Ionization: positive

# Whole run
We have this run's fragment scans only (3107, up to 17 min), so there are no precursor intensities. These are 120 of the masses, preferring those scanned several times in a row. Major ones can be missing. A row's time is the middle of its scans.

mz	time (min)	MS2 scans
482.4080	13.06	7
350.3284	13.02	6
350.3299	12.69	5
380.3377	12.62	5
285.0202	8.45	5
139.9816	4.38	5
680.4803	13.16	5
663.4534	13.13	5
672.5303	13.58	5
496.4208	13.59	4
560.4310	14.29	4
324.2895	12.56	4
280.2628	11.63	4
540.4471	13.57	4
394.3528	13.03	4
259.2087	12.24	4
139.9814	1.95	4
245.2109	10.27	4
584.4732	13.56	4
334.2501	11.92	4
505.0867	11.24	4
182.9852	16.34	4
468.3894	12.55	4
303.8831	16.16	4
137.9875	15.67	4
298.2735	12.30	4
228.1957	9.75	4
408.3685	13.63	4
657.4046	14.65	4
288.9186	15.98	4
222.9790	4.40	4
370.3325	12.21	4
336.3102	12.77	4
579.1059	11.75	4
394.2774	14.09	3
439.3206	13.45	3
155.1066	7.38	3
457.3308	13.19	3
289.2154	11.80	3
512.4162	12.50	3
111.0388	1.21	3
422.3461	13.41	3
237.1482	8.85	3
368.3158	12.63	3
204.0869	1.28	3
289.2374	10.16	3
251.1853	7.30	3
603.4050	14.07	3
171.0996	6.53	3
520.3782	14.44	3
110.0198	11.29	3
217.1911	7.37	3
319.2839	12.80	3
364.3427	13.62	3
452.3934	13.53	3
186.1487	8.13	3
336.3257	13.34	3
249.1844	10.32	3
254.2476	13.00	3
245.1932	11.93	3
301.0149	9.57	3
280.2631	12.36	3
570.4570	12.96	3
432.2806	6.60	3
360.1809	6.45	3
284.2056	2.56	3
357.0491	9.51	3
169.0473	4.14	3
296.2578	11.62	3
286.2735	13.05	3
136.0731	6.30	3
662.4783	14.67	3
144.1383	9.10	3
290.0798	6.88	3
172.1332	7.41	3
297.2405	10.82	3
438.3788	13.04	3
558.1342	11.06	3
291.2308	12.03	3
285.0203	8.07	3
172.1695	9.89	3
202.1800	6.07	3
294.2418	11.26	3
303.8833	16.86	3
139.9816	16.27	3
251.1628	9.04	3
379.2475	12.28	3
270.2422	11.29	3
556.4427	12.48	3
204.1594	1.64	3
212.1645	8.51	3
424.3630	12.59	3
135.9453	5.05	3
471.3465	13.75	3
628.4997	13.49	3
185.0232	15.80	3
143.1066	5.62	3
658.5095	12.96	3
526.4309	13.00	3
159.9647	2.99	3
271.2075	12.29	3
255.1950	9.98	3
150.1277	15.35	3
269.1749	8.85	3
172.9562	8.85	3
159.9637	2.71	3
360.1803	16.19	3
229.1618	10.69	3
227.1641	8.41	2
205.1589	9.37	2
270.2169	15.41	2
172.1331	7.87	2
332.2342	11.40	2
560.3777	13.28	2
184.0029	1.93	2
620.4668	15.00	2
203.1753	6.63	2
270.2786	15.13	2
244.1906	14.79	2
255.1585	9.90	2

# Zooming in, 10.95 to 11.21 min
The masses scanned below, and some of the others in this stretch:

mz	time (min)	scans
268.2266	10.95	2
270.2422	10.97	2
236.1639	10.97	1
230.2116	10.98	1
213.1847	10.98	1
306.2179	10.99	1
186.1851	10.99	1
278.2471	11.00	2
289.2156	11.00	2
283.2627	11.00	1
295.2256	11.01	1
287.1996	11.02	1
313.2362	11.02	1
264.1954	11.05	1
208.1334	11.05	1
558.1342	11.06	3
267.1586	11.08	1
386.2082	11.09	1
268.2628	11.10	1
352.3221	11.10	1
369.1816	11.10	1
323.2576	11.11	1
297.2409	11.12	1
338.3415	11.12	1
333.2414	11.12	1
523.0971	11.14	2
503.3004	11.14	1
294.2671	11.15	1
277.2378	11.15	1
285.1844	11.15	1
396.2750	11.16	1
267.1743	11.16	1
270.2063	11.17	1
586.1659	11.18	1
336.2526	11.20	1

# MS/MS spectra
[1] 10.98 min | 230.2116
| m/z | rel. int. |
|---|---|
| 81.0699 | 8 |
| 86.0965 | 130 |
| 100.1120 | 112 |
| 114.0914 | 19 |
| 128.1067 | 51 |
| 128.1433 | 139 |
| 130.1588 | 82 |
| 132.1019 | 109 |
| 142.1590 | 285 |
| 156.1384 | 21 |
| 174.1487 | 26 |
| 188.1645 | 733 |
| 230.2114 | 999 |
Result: Ion C13H28NO2+, likely [M+H]+ of C13H27NO2; structure open. Estimated probability 0.88. Likely class: Carboxylic acids and derivatives.
Peak assignments:
- 86.0965: C5H12N+
- 100.1120: C6H14N+
- 128.1067: C7H14NO+
- 128.1433: C8H18N+
- 130.1588: C8H20N+
- 132.1019: C6H14NO2+
- 142.1590: C9H20N+
- 188.1645: C10H22NO2+
- 230.2114: precursor
Possible structures for C13H27NO2 [M+H]+ (probability):
- N,N-dibutyl-2-propoxyacetamide, CCCCN(CCCC)C(=O)COCCC (0.41)
- none of these (0.59)

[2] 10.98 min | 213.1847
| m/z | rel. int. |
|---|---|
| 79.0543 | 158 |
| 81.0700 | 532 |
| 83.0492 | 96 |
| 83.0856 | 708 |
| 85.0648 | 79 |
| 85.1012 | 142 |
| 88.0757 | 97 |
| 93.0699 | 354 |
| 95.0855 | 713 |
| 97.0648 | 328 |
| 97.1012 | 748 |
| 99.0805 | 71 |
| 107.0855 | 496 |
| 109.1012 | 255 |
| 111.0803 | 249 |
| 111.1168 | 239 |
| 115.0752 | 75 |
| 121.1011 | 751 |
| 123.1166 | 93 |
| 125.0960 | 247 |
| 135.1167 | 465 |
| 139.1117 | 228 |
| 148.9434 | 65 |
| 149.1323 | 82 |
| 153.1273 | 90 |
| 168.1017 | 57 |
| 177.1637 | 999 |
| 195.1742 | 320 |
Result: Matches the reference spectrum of delta-Tridecalactone. Formula C13H24O2, ion [M+H]+, structure O1C(=O)CCCC1CCCCCCCC. Compound class: Lactones.
Peak assignments:
- 81.0700: C6H9+
- 83.0856: C6H11+
- 85.1012: C6H13+
- 93.0699: C7H9+
- 95.0855: C7H11+
- 97.1012: C7H13+
- 99.0805: C6H11O+
- 107.0855: C8H11+
- 109.1012: C8H13+
- 111.1168: C8H15+
- 115.0752: C6H11O2+
- 123.1166: C9H15+
- 125.0960: C8H13O+
- 135.1167: C10H15+
- 139.1117: C9H15O+
- 149.1323: C11H17+
- 153.1273: C10H17O+
- 177.1637: C13H21+
- 195.1742: C13H23O+

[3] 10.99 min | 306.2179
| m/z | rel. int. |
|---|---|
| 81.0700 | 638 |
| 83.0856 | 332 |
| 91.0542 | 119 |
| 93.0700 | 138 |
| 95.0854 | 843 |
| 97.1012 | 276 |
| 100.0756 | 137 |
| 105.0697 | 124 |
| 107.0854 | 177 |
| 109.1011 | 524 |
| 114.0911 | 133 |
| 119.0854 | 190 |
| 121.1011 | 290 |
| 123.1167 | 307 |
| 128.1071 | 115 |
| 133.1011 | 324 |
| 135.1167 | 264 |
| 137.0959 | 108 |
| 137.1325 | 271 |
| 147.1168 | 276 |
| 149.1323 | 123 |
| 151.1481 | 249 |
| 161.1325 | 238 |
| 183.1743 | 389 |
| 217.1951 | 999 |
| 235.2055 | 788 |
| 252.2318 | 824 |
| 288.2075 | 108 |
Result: Mass differences fit H2O to 288.2075. Low-mass fragments fit 161.1325 C12H17+, 151.1481 C11H19+, 149.1323 C11H17+, 147.1168 C11H15+, 137.1325 C10H17+, 135.1167 C10H15+, 133.1011 C10H13+, 128.1071 C7H14NO+, 123.1167 C9H15+, 121.1011 C9H13+, 119.0854 C9H11+, 109.1011 C8H13+, 107.0854 C8H11+, 105.0697 C8H9+, 97.1012 C7H13+, 95.0854 C7H11+, 93.0700 C7H9+, 91.0542 C7H7+, 83.0856 C6H11+, 81.0700 C6H9+.

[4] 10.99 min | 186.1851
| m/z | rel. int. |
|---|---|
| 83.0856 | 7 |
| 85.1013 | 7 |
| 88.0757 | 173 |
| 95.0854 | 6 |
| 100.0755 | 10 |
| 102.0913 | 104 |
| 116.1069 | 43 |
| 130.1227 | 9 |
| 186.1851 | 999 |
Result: Ion C11H24NO+, likely [M+H]+ of C11H23NO; structure open. Estimated probability 1.00.
Peak assignments:
- 85.1013: C6H13+
- 88.0757: C4H10NO+
- 100.0755: C5H10NO+
- 102.0913: C5H12NO+
- 116.1069: C6H14NO+
- 130.1227: C7H16NO+
- 186.1851: precursor
Possible structures for C11H23NO [M+H]+ (probability):
- undecanamide, CCCCCCCCCCC(N)=O (0.49)
- none of these (0.51)

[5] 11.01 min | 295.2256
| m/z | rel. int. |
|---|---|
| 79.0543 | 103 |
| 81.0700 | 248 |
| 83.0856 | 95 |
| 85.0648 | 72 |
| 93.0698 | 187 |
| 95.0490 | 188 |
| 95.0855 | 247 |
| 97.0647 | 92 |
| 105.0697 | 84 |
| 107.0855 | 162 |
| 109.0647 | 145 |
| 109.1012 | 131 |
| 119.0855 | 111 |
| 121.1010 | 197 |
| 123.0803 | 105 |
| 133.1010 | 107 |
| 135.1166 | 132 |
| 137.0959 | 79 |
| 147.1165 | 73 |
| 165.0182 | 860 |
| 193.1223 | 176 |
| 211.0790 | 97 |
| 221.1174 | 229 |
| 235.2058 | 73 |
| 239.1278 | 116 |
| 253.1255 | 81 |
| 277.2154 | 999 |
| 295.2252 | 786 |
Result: The ion is C18H31O3+. Estimated probability 0.95.
Peak assignments:
- 79.0543: C6H7+
- 81.0700: C6H9+
- 83.0856: C6H11+
- 85.0648: C5H9O+
- 93.0698: C7H9+
- 95.0490: C6H7O+
- 95.0855: C7H11+
- 97.0647: C6H9O+
- 105.0697: C8H9+
- 107.0855: C8H11+
- 109.0647: C7H9O+
- 109.1012: C8H13+
- 119.0855: C9H11+
- 121.1010: C9H13+
- 123.0803: C8H11O+
- 133.1010: C10H13+
- 135.1166: C10H15+
- 137.0959: C9H13O+
- 147.1165: C11H15+
- 193.1223: C12H17O2+
- 235.2058: C16H27O+
- 277.2154: C18H29O2+
- 295.2252: precursor

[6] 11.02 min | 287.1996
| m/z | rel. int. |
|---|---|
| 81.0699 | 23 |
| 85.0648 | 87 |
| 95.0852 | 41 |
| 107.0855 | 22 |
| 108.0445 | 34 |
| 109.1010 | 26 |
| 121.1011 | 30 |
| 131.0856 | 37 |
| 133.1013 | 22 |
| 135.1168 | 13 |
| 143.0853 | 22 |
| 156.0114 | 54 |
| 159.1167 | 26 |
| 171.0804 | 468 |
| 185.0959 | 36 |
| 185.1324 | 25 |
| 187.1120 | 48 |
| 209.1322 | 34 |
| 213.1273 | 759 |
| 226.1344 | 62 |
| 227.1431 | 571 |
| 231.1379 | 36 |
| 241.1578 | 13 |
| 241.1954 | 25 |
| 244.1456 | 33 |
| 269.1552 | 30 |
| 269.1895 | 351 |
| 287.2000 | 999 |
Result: The ion is C19H27O2+. Estimated probability 1.00.
Peak assignments:
- 85.0648: C5H9O+
- 95.0852: C7H11+
- 131.0856: C10H11+
- 171.0804: C12H11O+
- 185.0959: C13H13O+
- 187.1120: C13H15O+
- 209.1322: C16H17+
- 213.1273: C15H17O+
- 227.1431: C16H19O+
- 231.1379: C15H19O2+
- 269.1895: C19H25O+
- 287.2000: precursor

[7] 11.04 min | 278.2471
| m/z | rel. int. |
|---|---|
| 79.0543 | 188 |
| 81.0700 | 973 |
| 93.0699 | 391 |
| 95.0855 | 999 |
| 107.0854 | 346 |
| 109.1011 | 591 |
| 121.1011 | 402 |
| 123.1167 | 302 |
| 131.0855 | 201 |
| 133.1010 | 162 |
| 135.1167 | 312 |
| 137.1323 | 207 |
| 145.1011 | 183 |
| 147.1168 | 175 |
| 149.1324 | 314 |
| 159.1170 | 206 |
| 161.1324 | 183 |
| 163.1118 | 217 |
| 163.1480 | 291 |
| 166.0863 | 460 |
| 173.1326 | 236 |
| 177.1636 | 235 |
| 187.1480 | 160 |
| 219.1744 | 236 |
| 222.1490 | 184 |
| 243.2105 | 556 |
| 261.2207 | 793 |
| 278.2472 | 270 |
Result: The ion is C18H32NO+. Estimated probability 0.96.
Peak assignments:
- 79.0543: C6H7+
- 81.0700: C6H9+
- 93.0699: C7H9+
- 95.0855: C7H11+
- 107.0854: C8H11+
- 109.1011: C8H13+
- 121.1011: C9H13+
- 123.1167: C9H15+
- 131.0855: C10H11+
- 133.1010: C10H13+
- 135.1167: C10H15+
- 137.1323: C10H17+
- 145.1011: C11H13+
- 147.1168: C11H15+
- 149.1324: C11H17+
- 161.1324: C12H17+
- 163.1118: C11H15O+
- 163.1480: C12H19+
- 177.1636: C13H21+
- 219.1744: C15H23O+
- 243.2105: C18H27+
- 261.2207: C18H29O+
- 278.2472: precursor

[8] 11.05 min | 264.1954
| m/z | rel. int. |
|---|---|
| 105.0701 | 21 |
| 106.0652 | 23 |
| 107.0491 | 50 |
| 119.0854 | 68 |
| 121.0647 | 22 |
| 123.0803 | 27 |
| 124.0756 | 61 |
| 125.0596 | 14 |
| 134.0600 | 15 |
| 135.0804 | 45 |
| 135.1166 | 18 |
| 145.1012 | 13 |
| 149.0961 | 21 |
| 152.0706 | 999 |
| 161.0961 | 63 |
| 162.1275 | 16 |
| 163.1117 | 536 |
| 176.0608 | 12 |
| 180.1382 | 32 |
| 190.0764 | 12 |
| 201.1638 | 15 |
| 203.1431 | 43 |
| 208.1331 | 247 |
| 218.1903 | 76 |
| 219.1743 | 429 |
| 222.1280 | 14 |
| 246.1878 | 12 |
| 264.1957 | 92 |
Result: The ion is C16H26NO2+. Estimated probability 1.00.
Peak assignments:
- 107.0491: C7H7O+
- 119.0854: C9H11+
- 124.0756: C7H10NO+
- 135.0804: C9H11O+
- 152.0706: C8H10NO2+
- 161.0961: C11H13O+
- 163.1117: C11H15O+
- 203.1431: C14H19O+
- 208.1331: C12H18NO2+
- 218.1903: C15H24N+
- 219.1743: C15H23O+
- 264.1957: precursor

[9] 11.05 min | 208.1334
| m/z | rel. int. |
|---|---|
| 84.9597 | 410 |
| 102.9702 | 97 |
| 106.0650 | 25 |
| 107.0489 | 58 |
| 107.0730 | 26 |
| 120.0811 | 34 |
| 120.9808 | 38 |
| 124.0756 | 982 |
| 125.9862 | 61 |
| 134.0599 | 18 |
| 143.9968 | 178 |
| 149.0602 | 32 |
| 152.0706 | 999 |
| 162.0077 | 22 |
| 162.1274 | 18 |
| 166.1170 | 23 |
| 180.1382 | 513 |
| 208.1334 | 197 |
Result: The ion is C12H18NO2+. Estimated probability 1.00.
Peak assignments:
- 107.0489: C7H7O+
- 124.0756: C7H10NO+
- 152.0706: C8H10NO2+
- 180.1382: C11H18NO+
- 208.1334: precursor

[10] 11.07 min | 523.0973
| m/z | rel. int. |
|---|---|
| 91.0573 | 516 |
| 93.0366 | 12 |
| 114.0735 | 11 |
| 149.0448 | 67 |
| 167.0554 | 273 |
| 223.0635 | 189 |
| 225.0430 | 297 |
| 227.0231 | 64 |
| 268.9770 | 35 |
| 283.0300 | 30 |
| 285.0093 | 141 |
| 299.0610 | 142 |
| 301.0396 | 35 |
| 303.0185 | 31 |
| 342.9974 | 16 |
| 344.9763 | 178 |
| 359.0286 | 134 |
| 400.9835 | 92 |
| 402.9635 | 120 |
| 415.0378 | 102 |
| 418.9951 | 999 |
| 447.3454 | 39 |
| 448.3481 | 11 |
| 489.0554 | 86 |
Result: Reads as siloxane background ion. Estimated probability 0.95.

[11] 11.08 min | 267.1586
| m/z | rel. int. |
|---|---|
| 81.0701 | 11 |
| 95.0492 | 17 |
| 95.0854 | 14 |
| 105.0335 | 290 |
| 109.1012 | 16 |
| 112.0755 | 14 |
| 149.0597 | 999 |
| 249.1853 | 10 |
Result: [M+H]+ of C15H22O4; best candidate, uncertain: 2-(2-butoxyethoxy)ethyl benzoate, CCCCOCCOCCOC(=O)c1ccccc1. Estimated probability 0.70. Likely class: Benzene and substituted derivatives.
Peak assignments:
- 105.0335: C7H5O+
- 149.0597: C9H9O2+
Possible structures for C15H22O4 [M+H]+ (probability):
- 2-(2-butoxyethoxy)ethyl benzoate, CCCCOCCOCCOC(=O)c1ccccc1 (0.70)
- none of these (0.30)

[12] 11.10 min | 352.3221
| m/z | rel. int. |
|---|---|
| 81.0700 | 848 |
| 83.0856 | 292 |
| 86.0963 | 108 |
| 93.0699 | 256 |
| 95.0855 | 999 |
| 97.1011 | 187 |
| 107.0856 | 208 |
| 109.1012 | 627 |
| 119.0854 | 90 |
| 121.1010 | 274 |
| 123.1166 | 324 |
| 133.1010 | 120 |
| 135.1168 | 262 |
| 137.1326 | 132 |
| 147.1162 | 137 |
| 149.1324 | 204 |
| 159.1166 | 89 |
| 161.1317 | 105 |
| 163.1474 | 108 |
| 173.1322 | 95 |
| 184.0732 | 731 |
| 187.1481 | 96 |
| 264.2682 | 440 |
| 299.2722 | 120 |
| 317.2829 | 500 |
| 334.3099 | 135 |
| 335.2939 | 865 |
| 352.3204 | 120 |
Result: C22H42NO2+ fits the precursor's mass; [M+H]+ of C22H41NO2. Structure not assigned.
Peak assignments:
- 81.0700: C6H9+
- 83.0856: C6H11+
- 86.0963: C5H12N+
- 93.0699: C7H9+
- 95.0855: C7H11+
- 97.1011: C7H13+
- 107.0856: C8H11+
- 109.1012: C8H13+
- 119.0854: C9H11+
- 121.1010: C9H13+
- 123.1166: C9H15+
- 133.1010: C10H13+
- 135.1168: C10H15+
- 137.1326: C10H17+
- 147.1162: C11H15+
- 149.1324: C11H17+
- 159.1166: C12H15+
- 161.1317: C12H17+
- 163.1474: C12H19+
- 173.1322: C13H17+
- 187.1481: C14H19+
- 264.2682: C18H34N+
- 299.2722: C22H35+
- 317.2829: C22H37O+
- 334.3099: C22H40NO+
- 335.2939: C22H39O2+
- 352.3204: precursor

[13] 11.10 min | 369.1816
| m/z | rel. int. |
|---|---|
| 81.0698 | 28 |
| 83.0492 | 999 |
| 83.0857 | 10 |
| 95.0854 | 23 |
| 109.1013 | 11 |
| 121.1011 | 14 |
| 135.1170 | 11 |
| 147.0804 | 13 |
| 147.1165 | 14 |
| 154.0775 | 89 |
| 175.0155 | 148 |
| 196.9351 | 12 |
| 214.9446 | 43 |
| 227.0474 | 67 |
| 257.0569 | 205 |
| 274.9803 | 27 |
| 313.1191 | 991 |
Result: Tentative composition C19H30O5P+. Estimated probability 0.67.
Peak assignments:
- 83.0492: C5H7O+
- 175.0155: C6H8O4P+
- 227.0474: C10H12O4P+
- 257.0569: C11H14O5P+
- 313.1191: C15H22O5P+
Possible structures for C19H29O5P [M+H]+ (probability):
- CC(C)(C)c1ccc(OP2(=O)OCC3(COC3)CO2)c(C(C)(C)C)c1 (in silico) (0.14)
- none of these (0.86)

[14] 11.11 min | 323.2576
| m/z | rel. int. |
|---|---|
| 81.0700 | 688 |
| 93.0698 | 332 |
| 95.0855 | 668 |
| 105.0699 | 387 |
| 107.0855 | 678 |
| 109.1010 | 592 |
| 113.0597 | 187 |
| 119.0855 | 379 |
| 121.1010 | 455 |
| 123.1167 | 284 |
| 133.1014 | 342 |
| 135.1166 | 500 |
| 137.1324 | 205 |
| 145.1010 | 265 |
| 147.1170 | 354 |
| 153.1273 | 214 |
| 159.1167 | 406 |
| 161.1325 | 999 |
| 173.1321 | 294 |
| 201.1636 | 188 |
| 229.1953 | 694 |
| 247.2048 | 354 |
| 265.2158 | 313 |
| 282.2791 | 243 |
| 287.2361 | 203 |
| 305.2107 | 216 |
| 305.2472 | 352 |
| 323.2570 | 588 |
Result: The ion is C20H35O3+. Estimated probability 0.99.
Peak assignments:
- 81.0700: C6H9+
- 93.0698: C7H9+
- 95.0855: C7H11+
- 105.0699: C8H9+
- 107.0855: C8H11+
- 109.1010: C8H13+
- 113.0597: C6H9O2+
- 119.0855: C9H11+
- 121.1010: C9H13+
- 123.1167: C9H15+
- 133.1014: C10H13+
- 135.1166: C10H15+
- 137.1324: C10H17+
- 145.1010: C11H13+
- 147.1170: C11H15+
- 153.1273: C10H17O+
- 159.1167: C12H15+
- 161.1325: C12H17+
- 173.1321: C13H17+
- 229.1953: C17H25+
- 247.2048: C17H27O+
- 265.2158: C17H29O2+
- 287.2361: C20H31O+
- 305.2472: C20H33O2+
- 323.2570: precursor

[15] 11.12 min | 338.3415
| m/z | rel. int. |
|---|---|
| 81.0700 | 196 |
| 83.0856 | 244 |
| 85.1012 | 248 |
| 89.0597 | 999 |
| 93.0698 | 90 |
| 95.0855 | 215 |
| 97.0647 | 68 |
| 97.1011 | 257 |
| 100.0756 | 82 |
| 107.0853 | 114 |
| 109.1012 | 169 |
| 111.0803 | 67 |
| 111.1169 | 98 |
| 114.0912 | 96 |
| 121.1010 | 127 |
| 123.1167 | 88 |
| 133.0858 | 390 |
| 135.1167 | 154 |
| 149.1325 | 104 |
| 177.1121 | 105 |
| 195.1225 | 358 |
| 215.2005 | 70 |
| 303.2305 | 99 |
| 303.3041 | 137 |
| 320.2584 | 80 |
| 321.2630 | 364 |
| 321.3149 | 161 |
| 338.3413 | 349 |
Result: The ion is C22H44NO+. This scan alone may not settle the call.

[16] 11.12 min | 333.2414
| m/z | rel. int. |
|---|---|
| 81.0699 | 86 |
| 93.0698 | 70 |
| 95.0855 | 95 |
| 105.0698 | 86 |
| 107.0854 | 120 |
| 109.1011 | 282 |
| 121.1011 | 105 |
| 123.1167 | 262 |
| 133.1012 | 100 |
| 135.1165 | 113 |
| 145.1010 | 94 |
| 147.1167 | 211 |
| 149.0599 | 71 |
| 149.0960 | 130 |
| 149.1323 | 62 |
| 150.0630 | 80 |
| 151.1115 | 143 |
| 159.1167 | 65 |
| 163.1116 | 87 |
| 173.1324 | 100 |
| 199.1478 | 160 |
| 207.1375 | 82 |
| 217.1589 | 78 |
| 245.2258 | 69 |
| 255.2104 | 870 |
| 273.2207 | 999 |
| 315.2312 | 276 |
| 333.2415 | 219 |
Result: The ion is C21H33O3+. Estimated probability 1.00. Likely class: Prenol lipids.
Peak assignments:
- 81.0699: C6H9+
- 93.0698: C7H9+
- 95.0855: C7H11+
- 105.0698: C8H9+
- 107.0854: C8H11+
- 109.1011: C8H13+
- 121.1011: C9H13+
- 123.1167: C9H15+
- 133.1012: C10H13+
- 135.1165: C10H15+
- 145.1010: C11H13+
- 147.1167: C11H15+
- 149.0599: C9H9O2+
- 149.0960: C10H13O+
- 149.1323: C11H17+
- 151.1115: C10H15O+
- 159.1167: C12H15+
- 163.1116: C11H15O+
- 173.1324: C13H17+
- 199.1478: C15H19+
- 207.1375: C13H19O2+
- 217.1589: C15H21O+
- 245.2258: C18H29+
- 255.2104: C19H27+
- 273.2207: C19H29O+
- 315.2312: C21H31O2+
- 333.2415: precursor

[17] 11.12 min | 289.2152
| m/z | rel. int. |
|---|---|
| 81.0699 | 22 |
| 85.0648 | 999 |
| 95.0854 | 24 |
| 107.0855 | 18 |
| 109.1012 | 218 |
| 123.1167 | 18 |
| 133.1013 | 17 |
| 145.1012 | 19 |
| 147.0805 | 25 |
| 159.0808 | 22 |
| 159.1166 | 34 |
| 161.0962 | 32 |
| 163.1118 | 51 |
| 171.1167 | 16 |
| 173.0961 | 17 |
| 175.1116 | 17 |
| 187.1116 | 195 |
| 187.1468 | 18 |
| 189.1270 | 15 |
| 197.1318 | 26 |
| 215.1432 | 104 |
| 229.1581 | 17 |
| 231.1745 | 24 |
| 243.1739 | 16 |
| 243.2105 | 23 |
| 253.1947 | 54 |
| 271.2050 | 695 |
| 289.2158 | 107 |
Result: The ion is C19H29O2+. Estimated probability 1.00.
Peak assignments:
- 85.0648: C5H9O+
- 109.1012: C8H13+
- 163.1118: C11H15O+
- 187.1116: C13H15O+
- 215.1432: C15H19O+
- 253.1947: C19H25+
- 271.2050: C19H27O+
- 289.2158: precursor

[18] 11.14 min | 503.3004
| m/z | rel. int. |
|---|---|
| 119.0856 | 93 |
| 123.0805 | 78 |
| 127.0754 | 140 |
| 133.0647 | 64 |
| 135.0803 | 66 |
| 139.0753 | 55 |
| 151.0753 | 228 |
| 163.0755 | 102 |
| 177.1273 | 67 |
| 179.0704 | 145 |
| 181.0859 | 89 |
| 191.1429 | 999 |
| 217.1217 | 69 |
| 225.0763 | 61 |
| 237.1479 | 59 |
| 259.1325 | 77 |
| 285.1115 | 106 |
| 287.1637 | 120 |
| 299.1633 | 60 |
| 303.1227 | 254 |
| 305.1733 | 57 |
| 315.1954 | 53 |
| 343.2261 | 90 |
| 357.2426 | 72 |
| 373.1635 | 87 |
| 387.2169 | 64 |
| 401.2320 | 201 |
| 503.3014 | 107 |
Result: Tentative composition C29H43O7+. Estimated probability 0.84.
Peak assignments:
- 119.0856: C9H11+
- 123.0805: C8H11O+
- 127.0754: C7H11O2+
- 133.0647: C9H9O+
- 135.0803: C9H11O+
- 139.0753: C8H11O2+
- 151.0753: C9H11O2+
- 163.0755: C10H11O2+
- 177.1273: C12H17O+
- 179.0704: C10H11O3+
- 181.0859: C10H13O3+
- 191.1429: C13H19O+
- 217.1217: C14H17O2+
- 225.0763: C11H13O5+
- 237.1479: C14H21O3+
- 259.1325: C16H19O3+
- 285.1115: C17H17O4+
- 287.1637: C18H23O3+
- 299.1633: C19H23O3+
- 303.1227: C17H19O5+
- 305.1733: C18H25O4+
- 315.1954: C20H27O3+
- 343.2261: C22H31O3+
- 357.2426: C23H33O3+
- 373.1635: C21H25O6+
- 387.2169: C23H31O5+
- 401.2320: C24H33O5+
- 503.3014: precursor
Possible structures for C29H42O7 [M+H]+ (probability):
- 3beta-Methoxy-2,3-dihydrowithaferin A, COC1CC(=O)C2(C)C3CCC4(C)C(C(C)C5CC(C)=C(CO)C(=O)O5)CCC4C3CC3OC32C1O (0.14)
- none of these (0.86)

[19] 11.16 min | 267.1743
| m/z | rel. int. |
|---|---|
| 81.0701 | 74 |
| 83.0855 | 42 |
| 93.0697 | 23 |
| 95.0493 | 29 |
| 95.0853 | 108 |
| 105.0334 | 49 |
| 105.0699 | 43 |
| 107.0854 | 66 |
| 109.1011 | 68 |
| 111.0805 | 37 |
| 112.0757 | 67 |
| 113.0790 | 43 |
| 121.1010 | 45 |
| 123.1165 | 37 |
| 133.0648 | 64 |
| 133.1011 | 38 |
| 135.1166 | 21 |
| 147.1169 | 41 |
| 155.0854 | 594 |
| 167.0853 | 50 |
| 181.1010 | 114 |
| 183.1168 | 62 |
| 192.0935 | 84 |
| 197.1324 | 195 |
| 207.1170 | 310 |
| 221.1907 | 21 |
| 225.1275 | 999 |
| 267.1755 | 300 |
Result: The ion is C19H23O+. Estimated probability 1.00.
Peak assignments:
- 81.0701: C6H9+
- 83.0855: C6H11+
- 95.0853: C7H11+
- 105.0334: C7H5O+
- 105.0699: C8H9+
- 107.0854: C8H11+
- 109.1011: C8H13+
- 121.1010: C9H13+
- 133.0648: C9H9O+
- 147.1169: C11H15+
- 155.0854: C12H11+
- 167.0853: C13H11+
- 181.1010: C14H13+
- 183.1168: C14H15+
- 197.1324: C15H17+
- 207.1170: C16H15+
- 225.1275: C16H17O+
- 267.1755: precursor

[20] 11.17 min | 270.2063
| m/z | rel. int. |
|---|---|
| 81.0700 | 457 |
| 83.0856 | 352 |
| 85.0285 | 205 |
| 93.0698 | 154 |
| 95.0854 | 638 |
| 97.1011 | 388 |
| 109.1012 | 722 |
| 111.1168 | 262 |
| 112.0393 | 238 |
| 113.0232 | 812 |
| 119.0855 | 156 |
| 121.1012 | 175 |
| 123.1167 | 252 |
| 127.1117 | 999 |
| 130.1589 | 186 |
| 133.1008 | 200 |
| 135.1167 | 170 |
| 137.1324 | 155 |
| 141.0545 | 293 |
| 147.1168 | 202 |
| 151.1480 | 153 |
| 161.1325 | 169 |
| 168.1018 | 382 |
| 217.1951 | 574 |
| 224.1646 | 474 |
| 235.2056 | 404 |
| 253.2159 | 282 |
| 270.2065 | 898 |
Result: Tentative composition C15H28NO3+. Estimated probability 0.83.
Peak assignments:
- 81.0700: C6H9+
- 83.0856: C6H11+
- 85.0285: C4H5O2+
- 93.0698: C7H9+
- 95.0854: C7H11+
- 97.1011: C7H13+
- 109.1012: C8H13+
- 111.1168: C8H15+
- 112.0393: C5H6NO2+
- 113.0232: C5H5O3+
- 119.0855: C9H11+
- 121.1012: C9H13+
- 123.1167: C9H15+
- 127.1117: C8H15O+
- 130.1589: C8H20N+
- 133.1008: C10H13+
- 135.1167: C10H15+
- 137.1324: C10H17+
- 141.0545: C7H9O3+
- 147.1168: C11H15+
- 151.1480: C11H19+
- 161.1325: C12H17+
- 168.1018: C9H14NO2+
- 224.1646: C13H22NO2+
- 270.2065: precursor

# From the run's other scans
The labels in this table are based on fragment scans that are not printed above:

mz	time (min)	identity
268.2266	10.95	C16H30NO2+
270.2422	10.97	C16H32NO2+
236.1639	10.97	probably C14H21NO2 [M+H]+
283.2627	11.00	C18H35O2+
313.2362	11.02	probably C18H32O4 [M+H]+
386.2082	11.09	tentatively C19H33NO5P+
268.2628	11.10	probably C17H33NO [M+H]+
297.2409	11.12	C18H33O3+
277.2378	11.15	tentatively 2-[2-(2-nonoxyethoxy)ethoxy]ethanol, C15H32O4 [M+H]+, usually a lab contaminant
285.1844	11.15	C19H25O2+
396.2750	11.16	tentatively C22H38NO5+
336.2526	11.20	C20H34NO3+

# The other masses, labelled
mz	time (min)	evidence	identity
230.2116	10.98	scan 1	probably C13H27NO2 [M+H]+
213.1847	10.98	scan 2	putatively delta-Tridecalactone, C13H24O2 [M+H]+
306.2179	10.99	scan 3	unknown
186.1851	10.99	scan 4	probably C11H23NO [M+H]+
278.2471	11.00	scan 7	C18H32NO+
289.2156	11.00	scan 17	C19H29O2+
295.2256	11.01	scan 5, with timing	probably [M+H-H2O]+ of the molecule that gives 313.2362 (C18H32O4)
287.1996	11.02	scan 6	C19H27O2+
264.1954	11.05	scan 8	C16H26NO2+
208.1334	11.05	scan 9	C12H18NO2+
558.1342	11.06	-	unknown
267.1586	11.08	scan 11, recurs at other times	tentatively 2-(2-butoxyethoxy)ethyl benzoate, C15H22O4 [M+H]+, usually a lab contaminant (perhaps background, or a peak's tail)
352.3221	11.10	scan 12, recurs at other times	probably C22H41NO2 [M+H]+ (perhaps background, or a peak's tail)
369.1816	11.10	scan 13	tentatively C19H30O5P+
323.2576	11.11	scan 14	C20H35O3+
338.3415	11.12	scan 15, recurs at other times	probably C22H44NO+ (perhaps background, or a peak's tail)
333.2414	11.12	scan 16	C21H33O3+
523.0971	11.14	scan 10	probably a siloxane background ion
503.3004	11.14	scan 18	tentatively C29H43O7+
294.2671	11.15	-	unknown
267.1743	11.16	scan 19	C19H23O+
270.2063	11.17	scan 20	tentatively C15H28NO3+
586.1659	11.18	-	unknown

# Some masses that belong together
- At 11.02 min, 2 masses probably come from one molecule, C18H32O4: 313.2362 [M+H]+ and 295.2256 [M+H-H2O]+.